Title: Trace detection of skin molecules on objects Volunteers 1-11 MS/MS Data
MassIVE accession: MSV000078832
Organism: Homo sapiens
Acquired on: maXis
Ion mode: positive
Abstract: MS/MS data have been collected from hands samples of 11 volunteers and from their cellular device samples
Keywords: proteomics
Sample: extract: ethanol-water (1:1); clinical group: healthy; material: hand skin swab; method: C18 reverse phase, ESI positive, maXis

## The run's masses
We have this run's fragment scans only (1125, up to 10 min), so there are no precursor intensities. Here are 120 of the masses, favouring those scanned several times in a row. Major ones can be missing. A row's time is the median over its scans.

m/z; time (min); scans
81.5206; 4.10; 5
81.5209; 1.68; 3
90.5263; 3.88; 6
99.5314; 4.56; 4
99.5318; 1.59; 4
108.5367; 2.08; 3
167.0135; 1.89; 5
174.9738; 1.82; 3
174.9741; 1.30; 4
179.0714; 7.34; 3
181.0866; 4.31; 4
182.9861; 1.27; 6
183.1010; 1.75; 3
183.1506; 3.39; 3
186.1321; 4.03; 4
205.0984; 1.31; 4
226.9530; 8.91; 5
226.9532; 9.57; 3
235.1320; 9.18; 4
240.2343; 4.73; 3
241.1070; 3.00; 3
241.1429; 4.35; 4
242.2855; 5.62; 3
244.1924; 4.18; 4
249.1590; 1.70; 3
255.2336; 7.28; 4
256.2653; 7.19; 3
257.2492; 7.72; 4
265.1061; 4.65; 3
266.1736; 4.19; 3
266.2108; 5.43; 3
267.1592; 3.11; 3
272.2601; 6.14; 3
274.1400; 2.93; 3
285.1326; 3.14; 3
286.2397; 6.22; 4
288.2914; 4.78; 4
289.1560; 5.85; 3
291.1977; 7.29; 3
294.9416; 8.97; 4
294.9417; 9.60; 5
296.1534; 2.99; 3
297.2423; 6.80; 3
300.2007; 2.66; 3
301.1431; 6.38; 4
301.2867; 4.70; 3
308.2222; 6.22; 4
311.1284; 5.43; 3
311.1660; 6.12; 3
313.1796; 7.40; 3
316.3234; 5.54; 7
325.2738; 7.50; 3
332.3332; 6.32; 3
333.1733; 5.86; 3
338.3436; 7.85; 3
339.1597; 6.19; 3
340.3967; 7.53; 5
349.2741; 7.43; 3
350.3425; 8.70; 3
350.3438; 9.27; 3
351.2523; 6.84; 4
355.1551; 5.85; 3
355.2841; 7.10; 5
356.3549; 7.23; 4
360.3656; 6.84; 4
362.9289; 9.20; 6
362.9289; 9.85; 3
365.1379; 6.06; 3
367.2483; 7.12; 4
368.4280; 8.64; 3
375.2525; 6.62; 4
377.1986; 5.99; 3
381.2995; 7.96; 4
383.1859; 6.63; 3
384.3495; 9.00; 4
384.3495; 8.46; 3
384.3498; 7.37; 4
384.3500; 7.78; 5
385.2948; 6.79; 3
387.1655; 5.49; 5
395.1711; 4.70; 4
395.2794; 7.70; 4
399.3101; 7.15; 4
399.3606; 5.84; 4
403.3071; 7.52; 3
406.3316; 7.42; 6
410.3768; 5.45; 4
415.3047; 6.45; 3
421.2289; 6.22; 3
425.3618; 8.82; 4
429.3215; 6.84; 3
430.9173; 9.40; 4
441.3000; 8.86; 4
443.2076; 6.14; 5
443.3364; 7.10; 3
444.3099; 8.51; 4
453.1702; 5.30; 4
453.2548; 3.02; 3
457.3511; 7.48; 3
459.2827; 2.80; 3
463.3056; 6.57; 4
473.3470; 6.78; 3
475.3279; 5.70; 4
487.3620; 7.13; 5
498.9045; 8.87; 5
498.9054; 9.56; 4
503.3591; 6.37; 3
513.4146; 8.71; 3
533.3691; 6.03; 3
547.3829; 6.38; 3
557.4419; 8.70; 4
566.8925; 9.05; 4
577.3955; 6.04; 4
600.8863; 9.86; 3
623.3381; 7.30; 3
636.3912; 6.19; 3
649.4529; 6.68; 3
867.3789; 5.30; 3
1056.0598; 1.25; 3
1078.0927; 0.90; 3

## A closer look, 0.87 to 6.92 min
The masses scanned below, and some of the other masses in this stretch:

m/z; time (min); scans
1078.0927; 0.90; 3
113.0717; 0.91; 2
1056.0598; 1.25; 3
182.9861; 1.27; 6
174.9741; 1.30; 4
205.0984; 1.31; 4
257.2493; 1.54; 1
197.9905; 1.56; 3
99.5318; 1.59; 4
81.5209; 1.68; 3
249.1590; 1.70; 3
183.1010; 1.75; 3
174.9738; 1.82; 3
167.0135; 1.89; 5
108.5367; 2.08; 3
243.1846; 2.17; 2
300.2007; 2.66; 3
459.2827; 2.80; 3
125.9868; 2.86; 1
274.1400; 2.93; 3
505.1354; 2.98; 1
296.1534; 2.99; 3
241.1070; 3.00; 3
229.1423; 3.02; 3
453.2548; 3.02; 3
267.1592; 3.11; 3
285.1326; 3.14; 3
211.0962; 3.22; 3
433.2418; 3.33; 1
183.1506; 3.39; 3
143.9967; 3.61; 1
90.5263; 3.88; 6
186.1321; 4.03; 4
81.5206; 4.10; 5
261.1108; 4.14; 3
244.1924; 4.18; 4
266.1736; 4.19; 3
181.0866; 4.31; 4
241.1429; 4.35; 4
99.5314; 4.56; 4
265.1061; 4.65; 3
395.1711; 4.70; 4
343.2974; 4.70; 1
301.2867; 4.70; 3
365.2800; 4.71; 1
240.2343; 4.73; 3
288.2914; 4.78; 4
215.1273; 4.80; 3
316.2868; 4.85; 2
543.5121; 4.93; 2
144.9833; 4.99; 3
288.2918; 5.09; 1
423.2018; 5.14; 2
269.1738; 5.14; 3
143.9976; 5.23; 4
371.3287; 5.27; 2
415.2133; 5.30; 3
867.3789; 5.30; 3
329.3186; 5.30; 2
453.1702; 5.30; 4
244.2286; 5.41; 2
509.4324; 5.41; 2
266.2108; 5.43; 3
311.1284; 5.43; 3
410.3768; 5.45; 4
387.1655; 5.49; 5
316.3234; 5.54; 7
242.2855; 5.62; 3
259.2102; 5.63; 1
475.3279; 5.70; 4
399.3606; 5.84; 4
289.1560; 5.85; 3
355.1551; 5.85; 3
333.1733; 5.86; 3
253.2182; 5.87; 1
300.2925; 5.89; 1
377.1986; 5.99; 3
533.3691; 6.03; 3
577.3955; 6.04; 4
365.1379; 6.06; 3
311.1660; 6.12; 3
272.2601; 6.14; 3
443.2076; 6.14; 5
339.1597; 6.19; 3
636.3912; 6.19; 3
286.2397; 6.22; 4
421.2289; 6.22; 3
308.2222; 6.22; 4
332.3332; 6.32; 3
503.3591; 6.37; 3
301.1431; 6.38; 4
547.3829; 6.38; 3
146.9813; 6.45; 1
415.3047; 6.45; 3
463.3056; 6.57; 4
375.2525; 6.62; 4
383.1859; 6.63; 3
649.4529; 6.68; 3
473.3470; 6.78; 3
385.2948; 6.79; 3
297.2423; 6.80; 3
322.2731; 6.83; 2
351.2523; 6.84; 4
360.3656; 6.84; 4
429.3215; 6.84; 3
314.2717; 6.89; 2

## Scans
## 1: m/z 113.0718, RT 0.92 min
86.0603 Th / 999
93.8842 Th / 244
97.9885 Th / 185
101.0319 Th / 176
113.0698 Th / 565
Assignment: Likely formula C5H8N2O ([M+H]+, ion C5H9N2O+).

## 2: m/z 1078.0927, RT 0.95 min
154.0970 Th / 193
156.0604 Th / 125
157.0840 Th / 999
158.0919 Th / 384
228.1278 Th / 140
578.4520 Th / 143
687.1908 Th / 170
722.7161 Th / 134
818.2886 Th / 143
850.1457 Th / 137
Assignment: By mass alone: 158.0919 C6H12N3O2+, 154.0970 C7H12N3O+.

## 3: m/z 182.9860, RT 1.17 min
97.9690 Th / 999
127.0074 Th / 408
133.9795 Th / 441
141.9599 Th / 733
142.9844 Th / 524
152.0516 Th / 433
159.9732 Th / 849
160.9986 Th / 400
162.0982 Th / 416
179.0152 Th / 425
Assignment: Unknown.

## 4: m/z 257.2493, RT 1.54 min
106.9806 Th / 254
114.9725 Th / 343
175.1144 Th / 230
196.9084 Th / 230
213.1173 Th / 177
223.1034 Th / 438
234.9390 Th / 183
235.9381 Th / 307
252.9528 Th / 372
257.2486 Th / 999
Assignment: Ion formula probably C16H33O2+. Much of the strong signal is not assigned to this ion.

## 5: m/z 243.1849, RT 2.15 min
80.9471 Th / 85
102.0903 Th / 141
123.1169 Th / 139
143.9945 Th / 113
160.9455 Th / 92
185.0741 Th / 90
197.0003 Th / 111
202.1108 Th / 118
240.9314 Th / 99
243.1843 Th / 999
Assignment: By mass alone: 123.1169 C9H15+.

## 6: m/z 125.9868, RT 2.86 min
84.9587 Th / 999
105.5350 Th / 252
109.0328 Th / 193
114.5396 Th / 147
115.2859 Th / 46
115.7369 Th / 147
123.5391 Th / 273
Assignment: Likely inorganic or metal-containing ion.

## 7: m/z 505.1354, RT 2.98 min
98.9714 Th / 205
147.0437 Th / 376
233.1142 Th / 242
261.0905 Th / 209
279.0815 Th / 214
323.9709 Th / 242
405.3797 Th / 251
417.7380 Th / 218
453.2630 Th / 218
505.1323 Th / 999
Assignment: Ion formula probably C22H26NaO12+.

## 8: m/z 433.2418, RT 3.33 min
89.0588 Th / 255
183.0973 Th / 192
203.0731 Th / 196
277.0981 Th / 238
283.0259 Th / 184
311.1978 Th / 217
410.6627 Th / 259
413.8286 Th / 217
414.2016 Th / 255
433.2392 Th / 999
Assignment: By mass alone: 89.0588 C4H9O2+.

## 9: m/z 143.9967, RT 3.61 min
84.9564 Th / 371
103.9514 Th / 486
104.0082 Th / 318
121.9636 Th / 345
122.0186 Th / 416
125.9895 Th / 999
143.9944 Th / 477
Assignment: Likely inorganic or metal-containing ion. This scan alone may not settle the call.

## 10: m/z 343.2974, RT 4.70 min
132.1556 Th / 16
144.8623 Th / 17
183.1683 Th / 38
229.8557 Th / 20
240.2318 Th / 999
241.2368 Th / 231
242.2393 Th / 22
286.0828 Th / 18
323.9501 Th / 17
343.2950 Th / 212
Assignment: Ion formula probably C19H39N2O3+. This scan alone may not settle the call.

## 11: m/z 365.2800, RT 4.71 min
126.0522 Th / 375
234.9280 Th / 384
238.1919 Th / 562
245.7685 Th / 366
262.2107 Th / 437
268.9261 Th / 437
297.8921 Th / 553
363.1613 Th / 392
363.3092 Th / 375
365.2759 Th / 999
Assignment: [M+Na]+ of C19H38N2O3; a weak lead is Lauramidopropyl betaine, CCCCCCCCCCCC(=O)NCCC[N+](C)(C)CC(=O)[O-] or something close to it. Much of the strong signal is not assigned to this ion.

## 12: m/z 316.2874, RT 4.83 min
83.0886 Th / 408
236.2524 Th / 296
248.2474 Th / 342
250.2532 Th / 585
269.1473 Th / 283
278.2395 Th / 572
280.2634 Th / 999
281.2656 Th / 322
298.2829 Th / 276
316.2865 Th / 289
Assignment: Losses from the precursor: 2 H2O to 280.2634. Ion formula probably C18H38NO3+. Much of the strong signal is not assigned to this ion.

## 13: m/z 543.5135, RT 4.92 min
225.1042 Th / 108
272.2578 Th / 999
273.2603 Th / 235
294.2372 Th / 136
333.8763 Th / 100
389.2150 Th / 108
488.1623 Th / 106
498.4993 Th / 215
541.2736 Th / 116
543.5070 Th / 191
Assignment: Ion formula probably C32H67N2O4+.

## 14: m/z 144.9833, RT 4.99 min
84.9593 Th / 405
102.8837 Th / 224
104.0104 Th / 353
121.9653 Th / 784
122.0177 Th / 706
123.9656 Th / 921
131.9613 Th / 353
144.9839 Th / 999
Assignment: Likely inorganic or metal-containing ion.

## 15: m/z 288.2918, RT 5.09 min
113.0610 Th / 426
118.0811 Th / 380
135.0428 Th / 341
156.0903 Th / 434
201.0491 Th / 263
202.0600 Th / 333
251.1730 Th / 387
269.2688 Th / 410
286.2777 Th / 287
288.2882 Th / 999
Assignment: Ion formula probably C17H38NO2+. Much of the strong signal is not assigned to this ion.

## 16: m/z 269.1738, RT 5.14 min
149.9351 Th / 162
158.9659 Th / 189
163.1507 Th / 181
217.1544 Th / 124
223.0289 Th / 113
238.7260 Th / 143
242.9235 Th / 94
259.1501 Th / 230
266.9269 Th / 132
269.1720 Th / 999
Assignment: Ion formula probably C13H26NaO4+. This ion alone may not settle the call.

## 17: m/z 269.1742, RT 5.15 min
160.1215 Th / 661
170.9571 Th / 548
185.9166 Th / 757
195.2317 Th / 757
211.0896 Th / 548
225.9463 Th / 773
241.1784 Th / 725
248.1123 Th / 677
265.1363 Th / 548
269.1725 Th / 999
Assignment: Ion formula probably C13H26NaO4+. This ion alone may not settle the call.

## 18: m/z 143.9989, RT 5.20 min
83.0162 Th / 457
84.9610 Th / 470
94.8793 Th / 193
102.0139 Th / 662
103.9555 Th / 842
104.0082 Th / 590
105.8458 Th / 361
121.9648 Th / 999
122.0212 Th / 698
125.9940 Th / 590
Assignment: Likely inorganic or metal-containing ion. This scan alone may not settle the call.

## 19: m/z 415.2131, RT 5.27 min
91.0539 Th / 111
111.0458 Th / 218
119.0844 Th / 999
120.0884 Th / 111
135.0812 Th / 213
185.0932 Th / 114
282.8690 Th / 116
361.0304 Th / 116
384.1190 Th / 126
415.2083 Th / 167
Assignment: Likely formula C24H30O6 ([M+H]+, ion C24H31O6+). This scan alone may not settle the call.

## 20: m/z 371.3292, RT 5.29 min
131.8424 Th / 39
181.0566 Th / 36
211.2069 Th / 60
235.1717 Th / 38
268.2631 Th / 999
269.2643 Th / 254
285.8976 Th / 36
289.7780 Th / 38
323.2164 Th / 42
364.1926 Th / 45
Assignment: Ion formula C21H43N2O3+; adduct and structure open. This scan alone may not settle the call.

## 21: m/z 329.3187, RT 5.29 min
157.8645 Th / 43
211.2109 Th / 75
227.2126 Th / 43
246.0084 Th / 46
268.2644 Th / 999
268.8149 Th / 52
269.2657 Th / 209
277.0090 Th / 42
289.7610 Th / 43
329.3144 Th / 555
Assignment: [M+H]+ of C19H40N2O2; a weak lead is N,N-dimethyl-3-(tetradecanoylamino)propan-1-amine oxide, CCCCCCCCCCCCCC(=O)NCCC[N+](C)(C)[O-] or something close to it. This scan alone may not settle the call.

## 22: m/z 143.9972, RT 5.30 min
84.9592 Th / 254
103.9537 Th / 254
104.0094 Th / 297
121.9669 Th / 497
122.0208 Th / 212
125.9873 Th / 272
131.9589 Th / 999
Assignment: Likely inorganic or metal-containing ion.

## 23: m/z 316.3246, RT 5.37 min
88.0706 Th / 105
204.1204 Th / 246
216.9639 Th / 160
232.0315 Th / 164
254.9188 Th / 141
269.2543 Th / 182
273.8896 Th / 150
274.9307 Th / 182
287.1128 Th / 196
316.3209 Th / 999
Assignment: Ion formula probably C19H42NO2+. This scan alone may not settle the call. Much of the strong signal is not assigned to this ion.

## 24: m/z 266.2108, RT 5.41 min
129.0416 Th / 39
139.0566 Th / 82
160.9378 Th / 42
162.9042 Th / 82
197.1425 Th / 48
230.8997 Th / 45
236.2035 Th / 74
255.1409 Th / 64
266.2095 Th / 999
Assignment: Ion formula probably C14H29NNaO2+. This ion alone may not settle the call.

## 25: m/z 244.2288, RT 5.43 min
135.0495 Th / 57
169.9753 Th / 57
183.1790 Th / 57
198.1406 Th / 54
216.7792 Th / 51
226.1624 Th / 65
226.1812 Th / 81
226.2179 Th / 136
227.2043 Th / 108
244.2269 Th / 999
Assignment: Ion formula C14H30NO2+; adduct and structure open.

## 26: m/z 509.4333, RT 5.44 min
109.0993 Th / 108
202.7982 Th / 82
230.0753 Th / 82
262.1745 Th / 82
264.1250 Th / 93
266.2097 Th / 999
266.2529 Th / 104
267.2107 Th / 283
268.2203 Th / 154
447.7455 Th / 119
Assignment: [2M+Na]+ of C14H29NO2; a weak lead is N-lauroylethanolamine, CCCCCCCCCCCC(=O)NCCO or something close to it. This ion alone may not settle the call.

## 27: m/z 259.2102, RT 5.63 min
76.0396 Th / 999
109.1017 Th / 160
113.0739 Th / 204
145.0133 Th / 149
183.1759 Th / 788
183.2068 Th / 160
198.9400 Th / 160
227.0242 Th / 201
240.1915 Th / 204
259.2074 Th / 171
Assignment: Unknown.

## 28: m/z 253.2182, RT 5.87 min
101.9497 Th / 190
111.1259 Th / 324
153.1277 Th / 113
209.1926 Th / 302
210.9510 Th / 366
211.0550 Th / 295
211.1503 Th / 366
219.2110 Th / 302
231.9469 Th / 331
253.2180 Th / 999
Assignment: Ion formula C16H29O2+; adduct and structure open. This scan alone may not settle the call. Much of the strong signal is not assigned to this ion.

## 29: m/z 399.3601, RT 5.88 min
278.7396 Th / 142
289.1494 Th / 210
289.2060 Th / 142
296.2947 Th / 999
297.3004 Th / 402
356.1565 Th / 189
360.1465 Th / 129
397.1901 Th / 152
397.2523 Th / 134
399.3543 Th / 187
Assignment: Ion formula probably C23H47N2O3+. Much of the strong signal is not assigned to this ion.

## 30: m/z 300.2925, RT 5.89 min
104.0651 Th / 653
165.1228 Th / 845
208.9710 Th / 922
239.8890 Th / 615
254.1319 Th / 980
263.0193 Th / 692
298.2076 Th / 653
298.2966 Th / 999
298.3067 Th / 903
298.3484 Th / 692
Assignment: Ion formula probably C18H38NO2+. Much of the strong signal is not assigned to this ion.

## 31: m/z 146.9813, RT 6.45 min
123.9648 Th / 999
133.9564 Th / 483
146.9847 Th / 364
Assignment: Likely inorganic or metal-containing ion. This scan alone may not settle the call.

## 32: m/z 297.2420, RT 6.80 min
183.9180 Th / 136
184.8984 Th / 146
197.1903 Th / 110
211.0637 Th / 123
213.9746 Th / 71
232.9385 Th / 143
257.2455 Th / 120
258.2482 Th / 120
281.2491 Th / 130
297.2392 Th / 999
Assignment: Ion formula C16H34NaO3+; adduct and structure open. This ion alone may not settle the call.

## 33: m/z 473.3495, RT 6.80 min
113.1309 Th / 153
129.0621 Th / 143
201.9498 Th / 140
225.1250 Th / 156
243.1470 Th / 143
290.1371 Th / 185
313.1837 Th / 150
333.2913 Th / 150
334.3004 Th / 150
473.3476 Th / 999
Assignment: Ion formula probably C24H50NaO7+. This ion alone may not settle the call. Much of the strong signal is not assigned to this ion.

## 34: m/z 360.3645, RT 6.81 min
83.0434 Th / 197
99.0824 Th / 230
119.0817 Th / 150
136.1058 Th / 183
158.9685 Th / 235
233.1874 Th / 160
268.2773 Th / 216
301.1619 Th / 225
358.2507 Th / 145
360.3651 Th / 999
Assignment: Ion formula probably C25H46N+. This scan alone may not settle the call. Much of the strong signal is not assigned to this ion.

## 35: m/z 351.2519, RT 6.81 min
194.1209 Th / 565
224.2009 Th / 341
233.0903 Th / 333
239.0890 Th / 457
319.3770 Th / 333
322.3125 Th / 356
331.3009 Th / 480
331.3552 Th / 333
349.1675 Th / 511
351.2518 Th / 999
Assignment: Ion formula probably C19H36NaO4+. This ion alone may not settle the call. Much of the strong signal is not assigned to this ion.

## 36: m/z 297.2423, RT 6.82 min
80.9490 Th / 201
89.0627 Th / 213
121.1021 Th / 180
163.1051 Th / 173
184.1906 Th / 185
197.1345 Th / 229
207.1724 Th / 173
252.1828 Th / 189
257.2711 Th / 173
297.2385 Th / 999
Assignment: Ion formula probably C16H34NaO3+. This ion alone may not settle the call. Much of the strong signal is not assigned to this ion.

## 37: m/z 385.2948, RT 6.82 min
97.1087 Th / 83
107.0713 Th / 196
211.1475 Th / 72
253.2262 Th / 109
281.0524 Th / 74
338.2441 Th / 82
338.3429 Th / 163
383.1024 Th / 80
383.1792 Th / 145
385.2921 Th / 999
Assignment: Ion formula probably C20H42NaO5+. This ion alone may not settle the call.

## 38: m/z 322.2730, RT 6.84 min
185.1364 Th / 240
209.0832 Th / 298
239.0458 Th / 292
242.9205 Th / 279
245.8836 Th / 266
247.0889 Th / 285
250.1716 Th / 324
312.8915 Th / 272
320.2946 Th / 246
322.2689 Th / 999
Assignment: Ion formula probably C18H37NNaO2+. This ion alone may not settle the call. Much of the strong signal is not assigned to this ion.

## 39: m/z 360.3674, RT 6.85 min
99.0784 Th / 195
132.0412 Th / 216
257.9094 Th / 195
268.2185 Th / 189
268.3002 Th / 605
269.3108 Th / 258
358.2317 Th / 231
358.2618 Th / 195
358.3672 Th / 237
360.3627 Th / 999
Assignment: Ion formula C25H46N+; adduct and structure open. This scan alone may not settle the call.

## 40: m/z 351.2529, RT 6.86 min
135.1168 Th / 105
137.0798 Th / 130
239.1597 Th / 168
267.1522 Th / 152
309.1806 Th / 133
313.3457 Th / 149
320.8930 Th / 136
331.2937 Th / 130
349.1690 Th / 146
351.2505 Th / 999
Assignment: Ion formula probably C19H36NaO4+. This ion alone may not settle the call.

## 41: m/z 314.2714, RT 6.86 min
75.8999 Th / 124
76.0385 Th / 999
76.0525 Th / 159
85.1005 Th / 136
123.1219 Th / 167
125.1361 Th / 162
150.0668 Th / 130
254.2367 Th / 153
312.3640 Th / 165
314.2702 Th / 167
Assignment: [M+H]+ of C18H35NO3: N-palmitoylglycine, CCCCCCCCCCCCCCCC(=O)NCC(=O)O, or an isomer much like it. Class: Carboxylic acids and derivatives.
Ranked candidates for C18H35NO3 [M+H]+: 0.44 N-palmitoylglycine, CCCCCCCCCCCCCCCC(=O)NCC(=O)O; 0.56 none of these

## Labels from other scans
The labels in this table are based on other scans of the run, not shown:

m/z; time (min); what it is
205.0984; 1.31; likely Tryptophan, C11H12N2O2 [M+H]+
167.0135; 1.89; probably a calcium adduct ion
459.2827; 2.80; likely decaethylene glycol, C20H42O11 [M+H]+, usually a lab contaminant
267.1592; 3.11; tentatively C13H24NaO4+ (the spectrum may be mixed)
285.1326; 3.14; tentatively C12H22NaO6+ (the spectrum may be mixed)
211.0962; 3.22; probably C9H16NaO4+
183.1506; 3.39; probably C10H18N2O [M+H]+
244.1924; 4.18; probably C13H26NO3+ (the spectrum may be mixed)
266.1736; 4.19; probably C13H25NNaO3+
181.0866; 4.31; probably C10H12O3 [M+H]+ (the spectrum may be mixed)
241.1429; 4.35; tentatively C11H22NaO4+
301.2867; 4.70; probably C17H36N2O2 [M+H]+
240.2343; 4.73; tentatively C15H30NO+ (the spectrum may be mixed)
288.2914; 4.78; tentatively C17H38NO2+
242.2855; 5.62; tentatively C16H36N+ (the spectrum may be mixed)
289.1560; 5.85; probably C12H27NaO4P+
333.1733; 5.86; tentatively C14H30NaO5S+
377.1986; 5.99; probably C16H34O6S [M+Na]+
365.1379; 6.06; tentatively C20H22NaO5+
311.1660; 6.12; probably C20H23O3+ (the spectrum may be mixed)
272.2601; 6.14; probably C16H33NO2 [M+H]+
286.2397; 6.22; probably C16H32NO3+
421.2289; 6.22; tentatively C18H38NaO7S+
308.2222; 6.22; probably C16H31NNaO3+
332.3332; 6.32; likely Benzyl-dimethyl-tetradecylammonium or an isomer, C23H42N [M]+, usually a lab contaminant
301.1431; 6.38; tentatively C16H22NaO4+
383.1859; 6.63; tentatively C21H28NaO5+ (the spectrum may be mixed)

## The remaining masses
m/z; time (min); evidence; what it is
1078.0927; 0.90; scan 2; unknown
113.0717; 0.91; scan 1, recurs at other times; probably C5H8N2O [M+H]+ (perhaps background, or a peak's tail)
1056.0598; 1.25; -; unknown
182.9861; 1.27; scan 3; unknown
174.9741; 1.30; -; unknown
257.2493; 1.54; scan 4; tentatively C16H33O2+ (the spectrum may be mixed)
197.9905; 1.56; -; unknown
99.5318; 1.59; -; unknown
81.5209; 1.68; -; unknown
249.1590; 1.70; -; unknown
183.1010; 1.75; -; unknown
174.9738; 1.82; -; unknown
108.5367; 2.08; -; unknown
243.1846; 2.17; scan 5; unknown
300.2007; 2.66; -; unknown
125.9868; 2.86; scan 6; probably an inorganic or metal-containing ion
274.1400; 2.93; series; likely an ethoxylated polymer, one of a series with steps of C2H4O
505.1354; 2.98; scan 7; tentatively C22H26NaO12+
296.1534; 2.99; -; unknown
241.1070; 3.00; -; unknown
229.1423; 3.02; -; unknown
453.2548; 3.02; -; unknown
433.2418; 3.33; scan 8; unknown
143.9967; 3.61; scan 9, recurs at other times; probably an inorganic or metal-containing ion (perhaps background, or a peak's tail)
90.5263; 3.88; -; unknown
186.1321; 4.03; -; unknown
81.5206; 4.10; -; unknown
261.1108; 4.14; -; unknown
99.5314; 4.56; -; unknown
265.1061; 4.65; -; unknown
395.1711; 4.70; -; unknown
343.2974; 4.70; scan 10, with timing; probably [M+H]+ of the molecule that gives 365.2800 (tentatively Lauramidopropyl betaine or an isomer), usually a lab contaminant
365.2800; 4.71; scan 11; tentatively Lauramidopropyl betaine or an isomer, C19H38N2O3 [M+Na]+ (the spectrum may be mixed), usually a lab contaminant
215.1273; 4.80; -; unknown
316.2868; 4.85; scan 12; tentatively C18H38NO3+ (the spectrum may be mixed)
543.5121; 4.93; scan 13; tentatively C32H67N2O4+
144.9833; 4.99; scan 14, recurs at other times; probably an inorganic or metal-containing ion (perhaps background, or a peak's tail)
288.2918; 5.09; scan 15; tentatively C17H38NO2+ (the spectrum may be mixed)
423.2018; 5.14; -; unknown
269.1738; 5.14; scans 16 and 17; tentatively C13H26NaO4+
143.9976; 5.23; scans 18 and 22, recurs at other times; probably an inorganic or metal-containing ion (perhaps background, or a peak's tail)
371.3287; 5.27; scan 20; probably C21H43N2O3+
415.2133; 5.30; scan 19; probably C24H30O6 [M+H]+
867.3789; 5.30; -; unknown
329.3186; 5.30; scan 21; tentatively N,N-dimethyl-3-(tetradecanoylamino)propan-1-amine oxide or an isomer, C19H40N2O2 [M+H]+, usually a lab contaminant
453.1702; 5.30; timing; probably [M+K]+ of the molecule that gives 415.2133 (C24H30O6)
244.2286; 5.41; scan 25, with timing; probably [M+H]+ of the molecule that gives 509.4324 (tentatively N-lauroylethanolamine or an isomer)
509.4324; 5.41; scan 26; tentatively N-lauroylethanolamine or an isomer, C14H29NO2 [2M+Na]+
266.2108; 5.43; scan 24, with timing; probably [M+Na]+ of the molecule that gives 509.4324 (tentatively N-lauroylethanolamine or an isomer)
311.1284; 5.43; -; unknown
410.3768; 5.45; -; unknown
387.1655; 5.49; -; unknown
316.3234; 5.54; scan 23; tentatively C19H42NO2+ (the spectrum may be mixed)
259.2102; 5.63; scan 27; unknown
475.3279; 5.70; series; likely an ethoxylated polymer, one of a series with steps of C2H4O
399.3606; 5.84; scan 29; tentatively C23H47N2O3+ (the spectrum may be mixed)
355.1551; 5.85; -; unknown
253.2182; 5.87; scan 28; probably C16H29O2+ (the spectrum may be mixed)
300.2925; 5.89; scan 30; tentatively C18H38NO2+ (the spectrum may be mixed)
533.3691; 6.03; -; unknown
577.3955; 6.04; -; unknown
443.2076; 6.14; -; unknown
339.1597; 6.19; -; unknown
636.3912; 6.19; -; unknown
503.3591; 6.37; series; likely an ethoxylated polymer, one of a series with steps of C2H4O
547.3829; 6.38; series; likely an ethoxylated polymer, one of a series with steps of C2H4O
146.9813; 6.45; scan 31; probably an inorganic or metal-containing ion
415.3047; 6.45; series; likely an ethoxylated polymer, one of a series with steps of C2H4O
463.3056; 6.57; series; likely an ethoxylated polymer, one of a series with steps of C2H4O
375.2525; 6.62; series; likely an ethoxylated polymer, one of a series with steps of C2H4O
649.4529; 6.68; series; likely an ethoxylated polymer, one of a series with steps of C2H4O
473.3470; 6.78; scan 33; tentatively C24H50NaO7+ (the spectrum may be mixed), in a PEG-type series, so probably a contaminant
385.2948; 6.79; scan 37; tentatively C20H42NaO5+, in a PEG-type series, so probably a contaminant
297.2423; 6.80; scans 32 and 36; probably C16H34NaO3+, in a PEG-type series, so probably a contaminant
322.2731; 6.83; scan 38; tentatively C18H37NNaO2+ (the spectrum may be mixed)
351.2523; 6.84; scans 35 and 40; tentatively C19H36NaO4+ (the spectrum may be mixed)
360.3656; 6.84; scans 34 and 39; tentatively C25H46N+ (the spectrum may be mixed)
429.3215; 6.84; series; likely an ethoxylated polymer, one of a series with steps of C2H4O
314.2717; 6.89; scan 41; N-palmitoylglycine or an isomer, C18H35NO3 [M+H]+

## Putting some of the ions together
- At 4.71 min, 2 masses probably come from one molecule, tentatively Lauramidopropyl betaine or an isomer (C19H38N2O3), usually a lab contaminant: 365.2800 [M+Na]+ and 343.2974 [M+H]+.
- At 5.30 min, 2 masses probably come from one molecule, C24H30O6: 415.2133 [M+H]+ and 453.1702 [M+K]+.
- At 5.41 min, 3 masses probably come from one molecule, tentatively N-lauroylethanolamine or an isomer (C14H29NO2): 509.4324 [2M+Na]+, 244.2286 [M+H]+ and 266.2108 [M+Na]+.